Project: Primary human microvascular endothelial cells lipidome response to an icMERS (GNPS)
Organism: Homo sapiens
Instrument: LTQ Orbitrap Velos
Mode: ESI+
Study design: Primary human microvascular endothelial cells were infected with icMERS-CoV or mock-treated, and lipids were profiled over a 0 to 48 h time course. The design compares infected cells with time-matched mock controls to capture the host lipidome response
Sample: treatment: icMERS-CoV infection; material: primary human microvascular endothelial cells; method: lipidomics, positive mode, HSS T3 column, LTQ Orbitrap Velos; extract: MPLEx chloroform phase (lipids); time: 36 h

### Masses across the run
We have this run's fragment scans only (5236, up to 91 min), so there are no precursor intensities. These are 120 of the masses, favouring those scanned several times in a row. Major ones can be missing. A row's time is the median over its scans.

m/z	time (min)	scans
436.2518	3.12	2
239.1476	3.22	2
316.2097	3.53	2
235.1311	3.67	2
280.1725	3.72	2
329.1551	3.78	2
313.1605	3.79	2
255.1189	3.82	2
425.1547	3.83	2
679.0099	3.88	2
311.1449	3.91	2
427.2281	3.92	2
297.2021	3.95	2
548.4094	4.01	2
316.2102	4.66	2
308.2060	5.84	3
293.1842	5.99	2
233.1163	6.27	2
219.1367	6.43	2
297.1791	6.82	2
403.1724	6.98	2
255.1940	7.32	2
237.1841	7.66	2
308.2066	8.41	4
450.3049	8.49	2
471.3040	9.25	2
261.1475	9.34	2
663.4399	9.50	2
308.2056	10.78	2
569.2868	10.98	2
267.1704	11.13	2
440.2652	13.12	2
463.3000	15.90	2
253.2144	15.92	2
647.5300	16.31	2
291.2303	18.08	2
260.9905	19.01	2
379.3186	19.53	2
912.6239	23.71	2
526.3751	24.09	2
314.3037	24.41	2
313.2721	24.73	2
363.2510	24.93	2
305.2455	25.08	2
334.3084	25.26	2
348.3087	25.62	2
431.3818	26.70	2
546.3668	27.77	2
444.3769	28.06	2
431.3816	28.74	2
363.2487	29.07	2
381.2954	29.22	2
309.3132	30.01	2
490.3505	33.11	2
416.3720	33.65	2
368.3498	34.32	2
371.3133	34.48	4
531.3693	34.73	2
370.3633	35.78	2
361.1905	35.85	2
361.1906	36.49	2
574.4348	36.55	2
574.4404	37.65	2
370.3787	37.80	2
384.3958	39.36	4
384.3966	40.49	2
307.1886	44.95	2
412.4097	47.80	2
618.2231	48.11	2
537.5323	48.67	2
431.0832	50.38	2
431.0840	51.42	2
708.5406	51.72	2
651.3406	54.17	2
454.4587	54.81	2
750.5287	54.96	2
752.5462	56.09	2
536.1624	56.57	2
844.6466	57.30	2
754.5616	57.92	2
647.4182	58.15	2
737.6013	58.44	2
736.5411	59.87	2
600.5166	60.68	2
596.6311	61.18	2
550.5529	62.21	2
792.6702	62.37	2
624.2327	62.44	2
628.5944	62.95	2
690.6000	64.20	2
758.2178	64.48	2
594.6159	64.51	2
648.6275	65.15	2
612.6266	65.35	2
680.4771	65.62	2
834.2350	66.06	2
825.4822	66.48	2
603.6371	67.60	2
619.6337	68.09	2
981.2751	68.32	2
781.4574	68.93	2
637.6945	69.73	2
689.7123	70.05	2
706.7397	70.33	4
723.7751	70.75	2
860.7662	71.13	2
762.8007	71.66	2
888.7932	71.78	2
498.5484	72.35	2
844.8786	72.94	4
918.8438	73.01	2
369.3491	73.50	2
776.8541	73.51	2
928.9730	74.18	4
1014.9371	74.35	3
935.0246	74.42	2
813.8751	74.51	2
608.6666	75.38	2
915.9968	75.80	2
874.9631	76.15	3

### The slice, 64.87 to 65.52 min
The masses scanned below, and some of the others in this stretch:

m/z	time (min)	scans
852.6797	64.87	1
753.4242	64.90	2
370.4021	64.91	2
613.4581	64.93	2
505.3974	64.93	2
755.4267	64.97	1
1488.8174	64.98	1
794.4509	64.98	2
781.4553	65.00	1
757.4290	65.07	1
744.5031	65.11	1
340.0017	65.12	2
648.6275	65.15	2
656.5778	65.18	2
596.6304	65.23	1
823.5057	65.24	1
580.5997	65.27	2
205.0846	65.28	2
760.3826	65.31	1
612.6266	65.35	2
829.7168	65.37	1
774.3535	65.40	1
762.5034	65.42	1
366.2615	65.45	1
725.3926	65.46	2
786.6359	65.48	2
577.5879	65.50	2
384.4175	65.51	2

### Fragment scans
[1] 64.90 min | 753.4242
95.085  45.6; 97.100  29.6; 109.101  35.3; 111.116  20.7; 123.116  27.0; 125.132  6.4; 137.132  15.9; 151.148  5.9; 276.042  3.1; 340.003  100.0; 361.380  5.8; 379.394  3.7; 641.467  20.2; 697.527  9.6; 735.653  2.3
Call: By mass alone: 151.148 C11H19+, 137.132 C10H17+, 125.132 C9H17+, 123.116 C9H15+, 111.116 C8H15+, 109.101 C8H13+, 97.100 C7H13+, 95.085 C7H11+.

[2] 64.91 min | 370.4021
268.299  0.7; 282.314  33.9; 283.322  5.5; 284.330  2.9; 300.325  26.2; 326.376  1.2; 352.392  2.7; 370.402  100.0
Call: Composition C24H52NO+; not identified further. (p = 0.99).
Fragment ions: 282.314 = C19H40N+ (C5H12O lost) | 284.330 = C19H42N+ (C5H10O lost) | 300.325 = C19H42NO+ (C5H10 lost) | 352.392 = C24H50N+ (H2O lost) | 370.402 = C24H52NO+ precursor

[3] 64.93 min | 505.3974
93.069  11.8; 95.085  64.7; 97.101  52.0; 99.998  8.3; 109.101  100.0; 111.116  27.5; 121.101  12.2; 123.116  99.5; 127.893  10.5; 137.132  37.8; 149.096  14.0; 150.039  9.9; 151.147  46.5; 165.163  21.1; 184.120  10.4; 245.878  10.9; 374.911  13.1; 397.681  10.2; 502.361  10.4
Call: Tentative formulas, best first: C30H53N2O4+, score 0.87. If right, neutral C30H52N2O4, [M+H]+. Under C30H53N2O4+: peaks explained: 165.163 C12H21+, 151.147 C11H19+, 149.096 C10H13O+, 137.132 C10H17+, 123.116 C9H15+, 121.101 C9H13+, 111.116 C8H15+, 109.101 C8H13+, 97.101 C7H13+, 95.085 C7H11+, 93.069 C7H9+.

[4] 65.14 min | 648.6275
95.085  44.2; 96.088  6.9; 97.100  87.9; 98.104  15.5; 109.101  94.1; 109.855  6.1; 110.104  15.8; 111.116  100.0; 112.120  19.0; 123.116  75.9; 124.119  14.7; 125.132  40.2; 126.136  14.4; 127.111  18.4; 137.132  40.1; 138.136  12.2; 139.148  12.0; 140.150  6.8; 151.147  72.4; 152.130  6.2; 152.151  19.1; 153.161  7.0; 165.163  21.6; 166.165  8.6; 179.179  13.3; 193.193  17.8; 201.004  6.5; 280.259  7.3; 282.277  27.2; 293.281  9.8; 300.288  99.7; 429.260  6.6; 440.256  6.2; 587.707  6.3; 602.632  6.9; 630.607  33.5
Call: Tentative formulas, best first: C42H82NO3+, score 0.54. If right, neutral C42H81NO3, [M+H]+. Under C42H82NO3+: peaks explained: 300.288 C18H38NO2+, 293.281 C20H37O+, 282.277 C18H36NO+, 193.193 C14H25+, 179.179 C13H23+, 165.163 C12H21+, 151.147 C11H19+, 139.148 C10H19+, 137.132 C10H17+, 127.111 C8H15O+, 125.132 C9H17+, 123.116 C9H15+, 111.116 C8H15+, 109.101 C8H13+, 97.100 C7H13+, 95.085 C7H11+.

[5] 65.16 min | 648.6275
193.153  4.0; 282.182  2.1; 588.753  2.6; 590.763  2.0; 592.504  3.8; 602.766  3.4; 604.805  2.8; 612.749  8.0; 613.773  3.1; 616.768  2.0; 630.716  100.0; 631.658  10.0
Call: Likely inorganic or metal-containing ion. (p = 0.65)

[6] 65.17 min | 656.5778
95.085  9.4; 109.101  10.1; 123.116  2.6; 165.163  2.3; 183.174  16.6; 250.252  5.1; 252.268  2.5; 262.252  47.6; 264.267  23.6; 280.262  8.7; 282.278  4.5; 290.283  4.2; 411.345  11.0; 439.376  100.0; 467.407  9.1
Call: Composition C39H78NO6+; not identified further. (p = 1.00).
Fragment ions: 95.085 = C7H11+ | 109.101 = C8H13+ | 183.174 = C12H23O+ | 250.252 = C17H32N+ | 262.252 = C18H32N+ | 264.267 = C18H34N+ | 280.262 = C18H34NO+ | 282.278 = C18H36NO+ | 290.283 = C20H36N+ | 411.345 = C25H47O4+ | 439.376 = C27H51O4+ | 467.407 = C29H55O4+

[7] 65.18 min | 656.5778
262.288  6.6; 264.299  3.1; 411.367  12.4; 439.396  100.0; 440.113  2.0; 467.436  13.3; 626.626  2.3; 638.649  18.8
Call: Composition C39H78NO6+; not identified further. This scan alone may not settle the call.

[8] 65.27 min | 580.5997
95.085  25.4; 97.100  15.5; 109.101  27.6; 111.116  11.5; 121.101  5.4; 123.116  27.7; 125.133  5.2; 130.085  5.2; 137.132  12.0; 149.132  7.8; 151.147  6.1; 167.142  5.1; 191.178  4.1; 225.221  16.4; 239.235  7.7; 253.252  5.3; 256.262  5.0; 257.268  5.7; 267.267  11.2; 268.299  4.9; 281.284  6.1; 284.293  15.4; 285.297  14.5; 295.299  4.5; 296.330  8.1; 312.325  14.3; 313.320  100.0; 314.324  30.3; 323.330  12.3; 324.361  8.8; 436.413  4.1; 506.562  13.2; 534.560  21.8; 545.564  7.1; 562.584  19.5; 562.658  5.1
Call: Ion formula probably C38H78NO2+. This scan alone may not settle the call. (p = 0.78).
Fragment ions: 95.085 = C7H11+ | 97.100 = C7H13+ | 109.101 = C8H13+ | 111.116 = C8H15+ | 121.101 = C9H13+ | 123.116 = C9H15+ | 125.133 = C9H17+ | 130.085 = C6H12NO2+ | 137.132 = C10H17+ | 149.132 = C11H17+ | 151.147 = C11H19+ | 167.142 = C11H19O+ | 191.178 = C14H23+ | 225.221 = C15H29O+ | 239.235 = C16H31O+ | 253.252 = C17H33O+ | 256.262 = C16H34NO+ | 267.267 = C18H35O+ | 268.299 = C18H38N+ | 281.284 = C19H37O+ | 284.293 = C18H38NO+ | 295.299 = C20H39O+ | 296.330 = C20H42N+ | 312.325 = C20H42NO+ | 323.330 = C22H43O+ | 324.361 = C22H46N+ | 506.562 = C35H72N+ (C3H6O2 lost) | 534.560 = C36H72NO+ (C2H6O lost) | 545.564 = C38H73O+ (H2O + NH3 lost)

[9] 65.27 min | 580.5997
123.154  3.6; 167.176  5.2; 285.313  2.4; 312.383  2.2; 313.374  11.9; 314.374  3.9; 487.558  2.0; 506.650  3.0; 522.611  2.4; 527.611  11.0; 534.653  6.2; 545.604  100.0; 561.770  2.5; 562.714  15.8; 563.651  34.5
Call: Ion formula probably C38H78NO2+. This scan alone may not settle the call. Some main peaks are unassigned, so the spectrum may be mixed.

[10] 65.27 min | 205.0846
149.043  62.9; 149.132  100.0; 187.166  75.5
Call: Ion formula probably C12H13O3+.

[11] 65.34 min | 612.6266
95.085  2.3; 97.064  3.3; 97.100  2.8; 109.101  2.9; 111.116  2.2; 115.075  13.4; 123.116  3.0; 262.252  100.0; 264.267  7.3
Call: Tentative formulas, best first: C39H82NO3+, score 0.84. Under C39H82NO3+: fragments: 264.267 C18H34N+, 262.252 C18H32N+, 115.075 C6H11O2+.

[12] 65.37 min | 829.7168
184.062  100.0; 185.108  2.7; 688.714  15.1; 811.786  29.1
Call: Ion formula probably C48H97N2O8+. This scan alone may not settle the call. (p = 0.71).
Fragment ions: 184.062 = C11H8N2O+•

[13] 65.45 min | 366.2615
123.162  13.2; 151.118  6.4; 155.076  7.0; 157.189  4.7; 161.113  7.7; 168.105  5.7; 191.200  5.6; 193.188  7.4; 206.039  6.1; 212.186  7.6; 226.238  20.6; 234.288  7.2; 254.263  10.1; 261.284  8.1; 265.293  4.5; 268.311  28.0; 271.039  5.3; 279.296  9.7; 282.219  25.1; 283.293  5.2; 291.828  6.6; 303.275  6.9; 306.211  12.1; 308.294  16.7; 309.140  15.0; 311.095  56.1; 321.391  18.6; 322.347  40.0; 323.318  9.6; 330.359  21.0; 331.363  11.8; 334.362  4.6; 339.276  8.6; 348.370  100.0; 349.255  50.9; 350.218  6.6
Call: Ion formula probably C21H36NO4+.

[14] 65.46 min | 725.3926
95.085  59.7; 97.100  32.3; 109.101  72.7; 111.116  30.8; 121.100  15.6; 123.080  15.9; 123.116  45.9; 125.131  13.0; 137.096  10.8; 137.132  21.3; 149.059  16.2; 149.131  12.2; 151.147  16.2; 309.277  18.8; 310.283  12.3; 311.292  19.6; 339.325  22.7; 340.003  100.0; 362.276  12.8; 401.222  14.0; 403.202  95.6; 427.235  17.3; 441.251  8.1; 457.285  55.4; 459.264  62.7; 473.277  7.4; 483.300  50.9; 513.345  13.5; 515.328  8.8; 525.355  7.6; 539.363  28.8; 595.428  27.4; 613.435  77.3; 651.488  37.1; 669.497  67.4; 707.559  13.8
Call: By mass alone: 151.147 C11H19+, 149.131 C11H17+, 137.132 C10H17+, 137.096 C9H13O+, 125.131 C9H17+, 123.116 C9H15+, 123.080 C8H11O+, 121.100 C9H13+, 111.116 C8H15+, 109.101 C8H13+, 97.100 C7H13+, 95.085 C7H11+.

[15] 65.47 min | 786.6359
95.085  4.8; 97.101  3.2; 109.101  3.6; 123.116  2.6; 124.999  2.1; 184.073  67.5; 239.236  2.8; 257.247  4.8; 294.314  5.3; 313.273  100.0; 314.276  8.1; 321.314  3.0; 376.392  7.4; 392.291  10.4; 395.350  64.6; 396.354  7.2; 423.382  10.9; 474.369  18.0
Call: Composition C45H89NO7P+; not identified further. (p = 1.00).
Fragment ions: 95.085 = C7H11+ | 184.073 = C5H15NO4P+ | 257.247 = C16H33O2+ | 294.314 = C20H40N+ | 313.273 = C19H37O3+ | 376.392 = C26H50N+ | 395.350 = C25H47O3+ | 423.382 = C27H51O3+ | 474.369 = C26H53NO4P+

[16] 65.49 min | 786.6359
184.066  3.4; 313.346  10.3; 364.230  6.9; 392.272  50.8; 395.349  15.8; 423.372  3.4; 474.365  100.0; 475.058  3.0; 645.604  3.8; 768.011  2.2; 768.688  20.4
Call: Composition C45H89NO7P+; not identified further. This scan alone may not settle the call.

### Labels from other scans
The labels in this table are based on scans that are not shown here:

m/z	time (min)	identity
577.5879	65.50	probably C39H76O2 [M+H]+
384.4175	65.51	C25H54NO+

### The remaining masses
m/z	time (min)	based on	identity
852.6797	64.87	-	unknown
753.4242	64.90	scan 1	unknown
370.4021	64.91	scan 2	C24H52NO+
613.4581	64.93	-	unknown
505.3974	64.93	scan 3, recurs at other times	unknown (perhaps background, or a peak's tail)
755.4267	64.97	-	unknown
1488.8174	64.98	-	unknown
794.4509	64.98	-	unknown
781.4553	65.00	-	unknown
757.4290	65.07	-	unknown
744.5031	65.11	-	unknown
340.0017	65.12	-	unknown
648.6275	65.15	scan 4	unknown
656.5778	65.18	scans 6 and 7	C39H78NO6+
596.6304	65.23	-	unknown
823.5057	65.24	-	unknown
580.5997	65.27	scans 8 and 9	tentatively C38H78NO2+
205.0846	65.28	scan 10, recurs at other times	tentatively C12H13O3+ (perhaps background, or a peak's tail)
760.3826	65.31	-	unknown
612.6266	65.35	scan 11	unknown
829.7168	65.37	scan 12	tentatively C48H97N2O8+
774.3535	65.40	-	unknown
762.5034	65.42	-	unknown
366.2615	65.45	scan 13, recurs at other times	tentatively C21H36NO4+ (perhaps background, or a peak's tail)
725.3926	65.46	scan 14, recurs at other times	unknown (perhaps background, or a peak's tail)
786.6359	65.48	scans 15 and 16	C45H89NO7P+